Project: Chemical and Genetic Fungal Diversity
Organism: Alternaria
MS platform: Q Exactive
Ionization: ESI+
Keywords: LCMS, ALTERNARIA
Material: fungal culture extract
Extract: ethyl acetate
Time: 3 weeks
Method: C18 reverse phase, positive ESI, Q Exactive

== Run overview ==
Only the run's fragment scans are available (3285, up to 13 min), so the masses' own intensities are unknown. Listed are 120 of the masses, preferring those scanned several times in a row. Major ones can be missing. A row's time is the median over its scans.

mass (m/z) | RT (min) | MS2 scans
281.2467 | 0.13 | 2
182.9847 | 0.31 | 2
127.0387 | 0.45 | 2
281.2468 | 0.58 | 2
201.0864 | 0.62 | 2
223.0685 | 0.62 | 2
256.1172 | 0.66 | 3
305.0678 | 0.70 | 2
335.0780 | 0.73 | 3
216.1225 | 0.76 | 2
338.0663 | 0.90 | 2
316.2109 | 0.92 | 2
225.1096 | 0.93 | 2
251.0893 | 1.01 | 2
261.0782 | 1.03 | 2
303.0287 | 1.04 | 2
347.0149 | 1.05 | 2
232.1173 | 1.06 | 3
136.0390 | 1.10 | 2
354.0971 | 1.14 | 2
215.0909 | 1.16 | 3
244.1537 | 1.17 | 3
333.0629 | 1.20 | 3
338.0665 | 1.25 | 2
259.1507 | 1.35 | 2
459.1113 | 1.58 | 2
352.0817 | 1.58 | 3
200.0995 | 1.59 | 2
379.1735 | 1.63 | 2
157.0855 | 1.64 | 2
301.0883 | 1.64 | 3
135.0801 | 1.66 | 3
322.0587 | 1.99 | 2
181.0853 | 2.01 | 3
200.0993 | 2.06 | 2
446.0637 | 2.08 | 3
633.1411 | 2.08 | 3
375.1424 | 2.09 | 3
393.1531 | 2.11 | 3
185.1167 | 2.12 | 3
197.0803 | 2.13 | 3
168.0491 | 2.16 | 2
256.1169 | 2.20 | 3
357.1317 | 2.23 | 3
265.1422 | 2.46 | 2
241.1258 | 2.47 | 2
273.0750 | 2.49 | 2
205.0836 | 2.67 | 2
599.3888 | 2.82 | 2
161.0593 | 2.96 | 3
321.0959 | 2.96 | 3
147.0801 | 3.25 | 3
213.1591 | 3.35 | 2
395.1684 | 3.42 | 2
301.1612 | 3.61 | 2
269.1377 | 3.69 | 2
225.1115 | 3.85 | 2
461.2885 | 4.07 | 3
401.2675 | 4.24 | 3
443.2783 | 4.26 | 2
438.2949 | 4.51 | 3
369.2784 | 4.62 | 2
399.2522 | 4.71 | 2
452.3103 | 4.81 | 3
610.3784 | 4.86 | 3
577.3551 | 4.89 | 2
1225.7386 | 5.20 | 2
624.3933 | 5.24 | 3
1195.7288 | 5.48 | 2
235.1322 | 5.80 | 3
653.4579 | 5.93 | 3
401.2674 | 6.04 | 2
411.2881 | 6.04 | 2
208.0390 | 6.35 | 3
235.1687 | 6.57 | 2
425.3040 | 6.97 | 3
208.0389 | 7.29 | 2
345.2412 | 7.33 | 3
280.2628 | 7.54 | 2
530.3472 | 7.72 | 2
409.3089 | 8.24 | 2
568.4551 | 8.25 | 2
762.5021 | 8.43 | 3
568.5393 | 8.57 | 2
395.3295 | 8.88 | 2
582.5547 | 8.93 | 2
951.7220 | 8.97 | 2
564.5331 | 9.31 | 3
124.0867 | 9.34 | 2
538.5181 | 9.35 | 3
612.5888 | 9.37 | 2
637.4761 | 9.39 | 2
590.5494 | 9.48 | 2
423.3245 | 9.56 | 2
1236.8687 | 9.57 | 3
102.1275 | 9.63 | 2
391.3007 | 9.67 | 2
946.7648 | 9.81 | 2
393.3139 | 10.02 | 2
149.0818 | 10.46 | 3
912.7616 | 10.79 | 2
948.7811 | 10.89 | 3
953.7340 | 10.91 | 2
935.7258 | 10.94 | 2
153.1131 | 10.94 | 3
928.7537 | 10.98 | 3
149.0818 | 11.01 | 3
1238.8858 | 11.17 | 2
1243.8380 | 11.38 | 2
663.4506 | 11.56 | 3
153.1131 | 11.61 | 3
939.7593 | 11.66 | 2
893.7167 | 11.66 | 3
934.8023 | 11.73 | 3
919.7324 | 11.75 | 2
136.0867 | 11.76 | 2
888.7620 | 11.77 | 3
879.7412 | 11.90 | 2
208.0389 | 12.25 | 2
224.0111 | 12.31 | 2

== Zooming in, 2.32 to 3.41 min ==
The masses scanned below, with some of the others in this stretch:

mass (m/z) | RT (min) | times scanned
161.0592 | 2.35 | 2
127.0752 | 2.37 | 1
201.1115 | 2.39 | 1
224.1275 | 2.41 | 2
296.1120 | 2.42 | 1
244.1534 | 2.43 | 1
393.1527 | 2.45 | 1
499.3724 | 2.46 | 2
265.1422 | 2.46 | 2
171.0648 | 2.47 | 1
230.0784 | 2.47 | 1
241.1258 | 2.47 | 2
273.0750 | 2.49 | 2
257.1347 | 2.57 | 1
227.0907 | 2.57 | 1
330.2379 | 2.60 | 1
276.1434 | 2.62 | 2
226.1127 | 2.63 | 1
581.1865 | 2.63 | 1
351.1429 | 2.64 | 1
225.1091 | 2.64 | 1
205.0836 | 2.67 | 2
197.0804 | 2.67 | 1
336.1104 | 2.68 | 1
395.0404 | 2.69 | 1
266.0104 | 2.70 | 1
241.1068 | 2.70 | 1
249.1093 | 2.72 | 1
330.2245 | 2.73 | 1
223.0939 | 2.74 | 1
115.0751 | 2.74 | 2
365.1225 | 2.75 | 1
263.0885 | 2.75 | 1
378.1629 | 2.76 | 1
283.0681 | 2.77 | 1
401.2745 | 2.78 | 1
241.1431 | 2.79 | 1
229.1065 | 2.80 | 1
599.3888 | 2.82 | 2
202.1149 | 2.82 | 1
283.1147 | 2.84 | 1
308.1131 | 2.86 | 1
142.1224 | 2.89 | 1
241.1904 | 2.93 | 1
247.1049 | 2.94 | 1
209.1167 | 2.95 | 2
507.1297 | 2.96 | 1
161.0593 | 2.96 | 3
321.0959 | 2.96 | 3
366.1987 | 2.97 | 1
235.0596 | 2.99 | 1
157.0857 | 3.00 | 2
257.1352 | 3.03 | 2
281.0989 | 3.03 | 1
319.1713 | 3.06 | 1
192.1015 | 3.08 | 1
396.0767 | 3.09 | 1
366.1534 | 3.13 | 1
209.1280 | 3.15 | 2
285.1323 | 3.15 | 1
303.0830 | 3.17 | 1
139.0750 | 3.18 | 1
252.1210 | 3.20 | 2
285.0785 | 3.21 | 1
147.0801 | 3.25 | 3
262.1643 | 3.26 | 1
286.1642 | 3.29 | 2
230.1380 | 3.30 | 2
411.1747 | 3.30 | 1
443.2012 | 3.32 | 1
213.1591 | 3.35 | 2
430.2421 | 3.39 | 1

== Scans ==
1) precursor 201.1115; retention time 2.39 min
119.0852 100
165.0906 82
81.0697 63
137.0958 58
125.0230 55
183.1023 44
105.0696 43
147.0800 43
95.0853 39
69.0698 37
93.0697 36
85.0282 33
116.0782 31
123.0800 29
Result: The ion is C10H17O4+. Estimated probability 0.99.
Peaks:
  m/z 69.0698 C5H9+
  m/z 81.0697 C6H9+
  m/z 85.0282 C4H5O2+
  m/z 93.0697 C7H9+
  m/z 95.0853 C7H11+
  m/z 105.0696 C8H9+
  m/z 119.0852 C9H11+
  m/z 123.0800 C8H11O+ loss of C2H6O3
  m/z 137.0958 C9H13O+ loss of CH2O2 + H2O
  m/z 147.0800 C10H11O+ loss of 3 H2O
  m/z 165.0906 C10H13O2+ loss of 2 H2O

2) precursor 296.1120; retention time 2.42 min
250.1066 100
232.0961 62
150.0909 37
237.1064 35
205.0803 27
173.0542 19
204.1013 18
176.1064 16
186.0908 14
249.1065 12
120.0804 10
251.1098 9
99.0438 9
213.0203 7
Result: Ion C14H18NO6+, likely [M+H]+ of C14H17NO6; structure open. Estimated probability 0.97.
Peaks:
  m/z 99.0438 C5H7O2+
  m/z 120.0804 C8H10N+
  m/z 150.0909 C9H12NO+
  m/z 176.1064 C11H14NO+
  m/z 186.0908 C12H12NO+
  m/z 204.1013 C12H14NO2+ loss of C2H4O4
  m/z 232.0961 C13H14NO3+ loss of CH2O2 + H2O
  m/z 250.1066 C13H16NO4+ loss of CH2O2

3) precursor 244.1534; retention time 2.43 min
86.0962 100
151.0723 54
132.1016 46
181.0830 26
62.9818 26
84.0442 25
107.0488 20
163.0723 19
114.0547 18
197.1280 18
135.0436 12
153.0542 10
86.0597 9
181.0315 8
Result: The ion is C12H22NO4+. Estimated probability 0.93. Likely class: Carboxylic acids and derivatives.
Peaks:
  m/z 84.0442 C4H6NO+
  m/z 86.0597 C4H8NO+
  m/z 86.0962 C5H12N+
  m/z 107.0488 C7H7O+
  m/z 114.0547 C5H8NO2+
  m/z 132.1016 C6H14NO2+

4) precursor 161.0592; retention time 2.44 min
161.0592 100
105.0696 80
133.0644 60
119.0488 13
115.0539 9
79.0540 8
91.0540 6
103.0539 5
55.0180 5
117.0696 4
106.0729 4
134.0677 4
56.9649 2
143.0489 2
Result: The ion is C10H9O2+. Estimated probability 1.00.
Peaks:
  m/z 55.0180 C3H3O+
  m/z 79.0540 C6H7+ loss of C4H2O2
  m/z 91.0540 C7H7+ loss of C3H2O2
  m/z 103.0539 C8H7+ loss of C2H2O2
  m/z 105.0696 C8H9+ loss of C2O2
  m/z 115.0539 C9H7+ loss of CH2O2
  m/z 117.0696 C9H9+ loss of CO2
  m/z 119.0488 C8H7O+ loss of C2H2O
  m/z 133.0644 C9H9O+ loss of CO
  m/z 161.0592 C10H9O2+ precursor

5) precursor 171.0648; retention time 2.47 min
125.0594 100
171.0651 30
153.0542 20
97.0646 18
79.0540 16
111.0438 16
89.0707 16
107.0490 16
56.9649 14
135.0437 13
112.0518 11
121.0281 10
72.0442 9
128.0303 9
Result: Ion C8H11O4+, likely [M+H]+ of C8H10O4; structure open. Estimated probability 0.93.
Chance of each structure for C8H10O4 [M+H]+:
  14% Penicillic acid, C=C(C)C(=O)C(=CC(=O)O)OC
  6% 5-hydroxy-4-methoxy-5-prop-1-en-2-ylfuran-2-one, C=C(C)C1(O)OC(=O)C=C1OC
  80% something else
Peaks:
  m/z 79.0540 C6H7+ loss of C2H4O4
  m/z 97.0646 C6H9O+ loss of C2H2O3
  m/z 107.0490 C7H7O+ loss of CH2O2 + H2O
  m/z 111.0438 C6H7O2+ loss of C2H4O2
  m/z 121.0281 C7H5O2+
  m/z 125.0594 C7H9O2+ loss of CH2O2
  m/z 135.0437 C8H7O2+ loss of 2 H2O
  m/z 153.0542 C8H9O3+ loss of H2O
  m/z 171.0651 C8H11O4+ precursor

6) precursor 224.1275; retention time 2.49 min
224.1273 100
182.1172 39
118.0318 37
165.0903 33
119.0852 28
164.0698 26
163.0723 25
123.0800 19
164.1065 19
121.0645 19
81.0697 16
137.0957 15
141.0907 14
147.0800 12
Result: The ion is C12H18NO3+. Estimated probability 0.99.
Peaks:
  m/z 81.0697 C6H9+
  m/z 119.0852 C9H11+
  m/z 121.0645 C8H9O+
  m/z 123.0800 C8H11O+
  m/z 137.0957 C9H13O+ loss of C3H5NO2
  m/z 141.0907 C8H13O2+ loss of C4H5NO
  m/z 147.0800 C10H11O+ loss of C2H7NO2
  m/z 164.0698 C9H10NO2+ loss of C3H8O
  m/z 164.1065 C10H14NO+ loss of C2H4O2
  m/z 165.0903 C10H13O2+ loss of C2H5NO
  m/z 182.1172 C10H16NO2+ loss of C2H2O
  m/z 224.1273 C12H18NO3+ precursor

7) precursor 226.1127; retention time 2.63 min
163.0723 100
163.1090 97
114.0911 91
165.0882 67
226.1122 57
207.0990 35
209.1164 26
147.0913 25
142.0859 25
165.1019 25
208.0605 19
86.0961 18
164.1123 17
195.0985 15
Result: By mass alone: 165.1019 C9H13N2O+, 147.0913 C9H11N2+.

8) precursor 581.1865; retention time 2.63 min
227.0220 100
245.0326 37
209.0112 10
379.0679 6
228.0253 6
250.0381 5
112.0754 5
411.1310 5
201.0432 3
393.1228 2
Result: Tentative composition C28H29N4O10+. Another ion of the same compound would help confirm this.

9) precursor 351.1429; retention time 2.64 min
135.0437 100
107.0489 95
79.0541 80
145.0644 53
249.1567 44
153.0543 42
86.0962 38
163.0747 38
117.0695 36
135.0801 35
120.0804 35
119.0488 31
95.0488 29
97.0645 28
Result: By mass alone: 153.0543 C8H9O3+, 135.0801 C9H11O+, 120.0804 C8H10N+, 117.0695 C9H9+, 107.0489 C7H7O+, 97.0645 C6H9O+, 95.0488 C6H7O+, 86.0962 C5H12N+, 79.0541 C6H7+. Commonly read as 120.0804 (phenylalanine immonium), 86.0962 (leucine or isoleucine immonium), though other structures fit.

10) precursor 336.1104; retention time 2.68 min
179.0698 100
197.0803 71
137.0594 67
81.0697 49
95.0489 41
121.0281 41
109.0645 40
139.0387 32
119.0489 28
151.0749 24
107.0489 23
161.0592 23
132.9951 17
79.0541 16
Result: Ion C13H22NO7S+, likely [M+NH4]+ of C13H18O7S; structure open. This scan alone may not settle the call. Estimated probability 0.90.
Peaks:
  m/z 79.0541 C6H7+
  m/z 81.0697 C6H9+
  m/z 95.0489 C6H7O+
  m/z 107.0489 C7H7O+
  m/z 109.0645 C7H9O+
  m/z 119.0489 C8H7O+
  m/z 121.0281 C7H5O2+
  m/z 132.9951 C4H5O3S+
  m/z 137.0594 C8H9O2+
  m/z 139.0387 C7H7O3+
  m/z 151.0749 C9H11O2+
  m/z 161.0592 C10H9O2+
  m/z 179.0698 C10H11O3+
  m/z 197.0803 C10H13O4+

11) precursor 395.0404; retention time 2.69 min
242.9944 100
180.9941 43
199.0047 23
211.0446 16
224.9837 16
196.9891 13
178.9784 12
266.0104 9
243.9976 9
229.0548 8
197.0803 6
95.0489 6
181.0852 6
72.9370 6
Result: Reads as iron adduct ion (FeC16H19O8+). Estimated probability 0.52.

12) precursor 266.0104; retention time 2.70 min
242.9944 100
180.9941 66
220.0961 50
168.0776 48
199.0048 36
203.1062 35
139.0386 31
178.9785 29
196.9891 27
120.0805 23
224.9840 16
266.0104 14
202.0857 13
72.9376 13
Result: Reads as iron adduct ion (FeC10H12NO4+). Estimated probability 0.82.

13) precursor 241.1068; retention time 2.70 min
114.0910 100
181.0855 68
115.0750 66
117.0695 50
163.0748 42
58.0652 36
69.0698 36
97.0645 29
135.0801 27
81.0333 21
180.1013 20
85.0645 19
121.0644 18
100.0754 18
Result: Ion C12H17O5+, likely [M+H]+ of C12H16O5; structure open. Estimated probability 0.88.
Peaks:
  m/z 69.0698 C5H9+
  m/z 81.0333 C5H5O+
  m/z 85.0645 C5H9O+
  m/z 97.0645 C6H9O+
  m/z 115.0750 C6H11O2+
  m/z 117.0695 C9H9+
  m/z 121.0644 C8H9O+
  m/z 135.0801 C9H11O+
  m/z 163.0748 C10H11O2+ loss of C2H6O3
  m/z 181.0855 C10H13O3+ loss of C2H4O2

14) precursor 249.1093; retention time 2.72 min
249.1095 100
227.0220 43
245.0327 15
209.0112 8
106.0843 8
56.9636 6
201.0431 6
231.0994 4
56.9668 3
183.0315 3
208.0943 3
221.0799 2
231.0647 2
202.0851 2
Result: Tentative composition C12H18NaO4+. Another ion of the same compound would help confirm this.

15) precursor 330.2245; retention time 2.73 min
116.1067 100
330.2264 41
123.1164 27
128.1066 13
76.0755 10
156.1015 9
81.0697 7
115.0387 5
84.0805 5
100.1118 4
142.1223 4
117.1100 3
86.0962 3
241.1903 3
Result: By mass alone: 128.1066 C7H14NO+, 123.1164 C9H15+, 116.1067 C6H14NO+, 115.0387 C5H7O3+, 81.0697 C6H9+, 76.0755 C3H10NO+.

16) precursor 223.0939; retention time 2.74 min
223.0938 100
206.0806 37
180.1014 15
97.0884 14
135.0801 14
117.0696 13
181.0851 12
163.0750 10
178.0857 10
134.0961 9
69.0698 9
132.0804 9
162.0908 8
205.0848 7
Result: Ion C10H16NaO4+, likely [M+Na]+ of C10H16O4; structure open.

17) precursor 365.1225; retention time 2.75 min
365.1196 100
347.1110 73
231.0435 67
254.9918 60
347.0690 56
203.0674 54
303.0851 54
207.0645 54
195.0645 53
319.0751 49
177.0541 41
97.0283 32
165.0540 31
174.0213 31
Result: Neutral losses: H2O to 347.1110. By mass alone: 97.0283 C5H5O2+.

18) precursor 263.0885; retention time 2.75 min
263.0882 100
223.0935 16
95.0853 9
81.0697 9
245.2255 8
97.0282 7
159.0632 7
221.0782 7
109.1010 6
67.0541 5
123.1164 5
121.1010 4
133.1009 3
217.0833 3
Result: Appears at about the same time as scan 13, and the two masses fit one molecule, C12H16O5, as [M+H]+ there and [M+Na]+ here. That would make the ion C12H16NaO5+.
Peaks:
  m/z 67.0541 C5H7+
  m/z 81.0697 C6H9+
  m/z 95.0853 C7H11+
  m/z 97.0282 C5H5O2+
  m/z 109.1010 C8H13+
  m/z 121.1010 C9H13+
  m/z 123.1164 C9H15+
  m/z 133.1009 C10H13+
  m/z 159.0632 C5H12NaO4+
  m/z 217.0833 C11H14NaO3+ loss of CH2O2
  m/z 221.0782 C10H14NaO4+ loss of C2H2O
  m/z 263.0882 C12H16NaO5+ precursor

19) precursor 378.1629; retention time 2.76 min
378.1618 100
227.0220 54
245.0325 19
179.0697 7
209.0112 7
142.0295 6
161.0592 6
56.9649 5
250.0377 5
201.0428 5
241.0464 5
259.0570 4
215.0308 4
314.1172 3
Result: Tentative composition C16H25N3NaO6+. Another ion of the same compound would help confirm this.

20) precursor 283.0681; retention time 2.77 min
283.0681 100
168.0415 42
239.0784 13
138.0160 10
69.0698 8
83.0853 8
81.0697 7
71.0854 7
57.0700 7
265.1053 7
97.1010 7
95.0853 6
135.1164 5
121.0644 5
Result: Tentative composition C13H12N2NaO4+. Estimated probability 0.56.
Peaks:
  m/z 69.0698 C5H9+
  m/z 81.0697 C6H9+
  m/z 121.0644 C8H9O+
  m/z 138.0160 C4H5NNaO3+
  m/z 168.0415 C9H7NNaO+
  m/z 239.0784 C12H12N2NaO2+ loss of CO2
  m/z 283.0681 C13H12N2NaO4+ precursor

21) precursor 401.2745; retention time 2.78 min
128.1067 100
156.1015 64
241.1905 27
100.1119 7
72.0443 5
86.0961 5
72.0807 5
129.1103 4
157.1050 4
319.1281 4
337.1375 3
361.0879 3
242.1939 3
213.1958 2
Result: By mass alone: 156.1015 C8H14NO2+, 128.1067 C7H14NO+, 100.1119 C6H14N+, 72.0443 C3H6NO+. Ranked ion formulas (unconfirmed): C19H37N4O5+ 0.44.

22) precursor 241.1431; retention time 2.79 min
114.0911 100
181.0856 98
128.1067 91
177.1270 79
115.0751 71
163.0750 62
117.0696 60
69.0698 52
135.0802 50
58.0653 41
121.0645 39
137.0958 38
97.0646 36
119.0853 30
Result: Neutral losses: CH2O2 + H2O to 177.1270. By mass alone: 137.0958 C9H13O+, 135.0802 C9H11O+, 121.0645 C8H9O+, 119.0853 C9H11+, 115.0751 C6H11O2+, 97.0646 C6H9O+, 69.0698 C5H9+, 58.0653 C3H8N+.

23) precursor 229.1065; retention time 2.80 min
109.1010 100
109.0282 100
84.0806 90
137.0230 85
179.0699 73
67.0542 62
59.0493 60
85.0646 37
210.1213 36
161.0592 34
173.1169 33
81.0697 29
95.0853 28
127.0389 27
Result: Neutral losses: C6H10O5 to 67.0542. By mass alone: 173.1169 C9H17O3+, 127.0389 C6H7O3+, 109.1010 C8H13+, 109.0282 C6H5O2+, 95.0853 C7H11+, 85.0646 C5H9O+, 84.0806 C5H10N+, 81.0697 C6H9+, 67.0542 C5H7+, 59.0493 C3H7O+. Commonly read as 84.0806 (lysine or pipecolate immonium), though other structures fit.

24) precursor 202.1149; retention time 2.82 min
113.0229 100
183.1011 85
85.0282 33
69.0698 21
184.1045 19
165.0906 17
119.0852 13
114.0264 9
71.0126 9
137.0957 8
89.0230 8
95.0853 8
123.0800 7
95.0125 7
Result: Ion C10H17O4+, likely [M+H]+ of C10H16O4; structure open. What was isolated is the M+1 isotope of that ion. Estimated probability 0.87.

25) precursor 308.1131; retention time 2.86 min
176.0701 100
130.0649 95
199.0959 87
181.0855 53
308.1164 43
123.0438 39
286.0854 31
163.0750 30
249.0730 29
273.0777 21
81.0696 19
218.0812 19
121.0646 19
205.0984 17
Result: Neutral losses: C5H8O4 to 176.0701. By mass alone: 130.0649 C9H8N+, 123.0438 C7H7O2+, 121.0646 C8H9O+, 81.0696 C6H9+. Commonly read as 130.0649 (indole methylene), though other structures fit.

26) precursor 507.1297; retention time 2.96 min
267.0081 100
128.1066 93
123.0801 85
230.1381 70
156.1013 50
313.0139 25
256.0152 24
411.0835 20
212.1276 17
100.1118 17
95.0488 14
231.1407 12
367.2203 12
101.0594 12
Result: By mass alone: 156.1013 C8H14NO2+, 128.1066 C7H14NO+, 123.0801 C8H11O+, 101.0594 C5H9O2+, 100.1118 C6H14N+, 95.0488 C6H7O+.

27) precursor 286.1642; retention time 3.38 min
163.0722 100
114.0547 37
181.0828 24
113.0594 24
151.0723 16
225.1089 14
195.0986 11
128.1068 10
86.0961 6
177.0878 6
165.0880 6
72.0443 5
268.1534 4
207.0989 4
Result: The ion is C14H24NO5+. This scan alone may not settle the call. Some main peaks are unassigned, so the spectrum may be mixed.

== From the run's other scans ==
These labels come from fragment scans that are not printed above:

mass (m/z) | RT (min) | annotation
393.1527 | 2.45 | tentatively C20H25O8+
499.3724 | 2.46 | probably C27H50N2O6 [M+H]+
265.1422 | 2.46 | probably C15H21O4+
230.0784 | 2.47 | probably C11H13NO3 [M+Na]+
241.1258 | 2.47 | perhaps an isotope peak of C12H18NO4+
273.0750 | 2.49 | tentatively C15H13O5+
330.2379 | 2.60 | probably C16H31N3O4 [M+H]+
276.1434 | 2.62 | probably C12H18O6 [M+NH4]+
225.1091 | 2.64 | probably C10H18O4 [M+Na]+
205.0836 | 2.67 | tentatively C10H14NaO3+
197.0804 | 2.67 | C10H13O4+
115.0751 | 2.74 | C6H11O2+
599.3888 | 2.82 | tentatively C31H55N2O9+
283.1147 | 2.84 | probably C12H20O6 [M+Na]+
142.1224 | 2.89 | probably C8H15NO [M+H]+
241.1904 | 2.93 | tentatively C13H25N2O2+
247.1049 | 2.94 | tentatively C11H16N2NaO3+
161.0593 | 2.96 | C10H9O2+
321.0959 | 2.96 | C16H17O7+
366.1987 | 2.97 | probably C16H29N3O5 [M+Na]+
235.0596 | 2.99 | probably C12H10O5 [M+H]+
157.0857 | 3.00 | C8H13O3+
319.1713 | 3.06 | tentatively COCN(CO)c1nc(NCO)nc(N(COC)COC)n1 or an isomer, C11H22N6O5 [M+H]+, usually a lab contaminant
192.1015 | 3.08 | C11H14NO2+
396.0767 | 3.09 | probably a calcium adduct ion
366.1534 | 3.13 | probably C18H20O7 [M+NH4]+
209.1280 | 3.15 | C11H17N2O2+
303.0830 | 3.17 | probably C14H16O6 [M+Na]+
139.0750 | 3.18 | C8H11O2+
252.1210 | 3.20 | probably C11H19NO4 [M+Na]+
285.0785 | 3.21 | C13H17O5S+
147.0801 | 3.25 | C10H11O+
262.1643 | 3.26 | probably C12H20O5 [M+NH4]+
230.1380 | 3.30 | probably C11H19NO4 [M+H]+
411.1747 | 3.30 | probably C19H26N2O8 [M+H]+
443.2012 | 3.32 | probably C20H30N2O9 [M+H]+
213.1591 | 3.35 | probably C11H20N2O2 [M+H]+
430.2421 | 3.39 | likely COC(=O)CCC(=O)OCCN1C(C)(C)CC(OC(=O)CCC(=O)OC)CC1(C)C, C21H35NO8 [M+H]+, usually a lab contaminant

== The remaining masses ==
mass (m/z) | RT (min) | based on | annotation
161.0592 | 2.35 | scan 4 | C10H9O2+
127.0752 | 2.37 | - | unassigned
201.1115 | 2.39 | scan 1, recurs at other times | C10H17O4+ (perhaps background, or a peak's tail)
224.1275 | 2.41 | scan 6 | C12H18NO3+
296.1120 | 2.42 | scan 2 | probably C14H17NO6 [M+H]+
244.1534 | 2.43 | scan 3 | C12H22NO4+
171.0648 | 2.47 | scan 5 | probably C8H10O4 [M+H]+
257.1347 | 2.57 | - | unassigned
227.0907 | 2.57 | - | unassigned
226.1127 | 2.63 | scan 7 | unassigned
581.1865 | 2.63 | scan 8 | tentatively C28H29N4O10+
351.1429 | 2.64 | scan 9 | unassigned
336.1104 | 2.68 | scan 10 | probably C13H18O7S [M+NH4]+
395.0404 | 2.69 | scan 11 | probably an iron adduct ion
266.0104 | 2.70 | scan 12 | probably an iron adduct ion
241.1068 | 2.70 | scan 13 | probably C12H16O5 [M+H]+
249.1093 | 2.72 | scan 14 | tentatively C12H18NaO4+
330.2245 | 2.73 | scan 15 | unassigned
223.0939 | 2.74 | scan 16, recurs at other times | probably C10H16O4 [M+Na]+ (perhaps background, or a peak's tail)
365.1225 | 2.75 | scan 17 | unassigned
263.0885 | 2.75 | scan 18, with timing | probably [M+Na]+ of the molecule that gives 241.1068 (C12H16O5)
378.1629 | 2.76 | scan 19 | tentatively C16H25N3NaO6+
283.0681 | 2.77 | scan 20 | tentatively C13H12N2NaO4+
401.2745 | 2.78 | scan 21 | unassigned
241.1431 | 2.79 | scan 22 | unassigned
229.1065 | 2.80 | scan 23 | unassigned
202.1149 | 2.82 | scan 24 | perhaps an isotope peak of C10H17O4+
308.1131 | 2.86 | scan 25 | unassigned
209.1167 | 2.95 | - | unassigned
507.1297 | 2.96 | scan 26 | unassigned
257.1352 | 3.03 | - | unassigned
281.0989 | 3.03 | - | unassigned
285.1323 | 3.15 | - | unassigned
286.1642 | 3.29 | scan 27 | probably C14H24NO5+ (the spectrum may be mixed)

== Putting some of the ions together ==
- At 2.70 min, 2 masses probably come from one molecule, C12H16O5: 241.1068 [M+H]+ and 263.0885 [M+Na]+.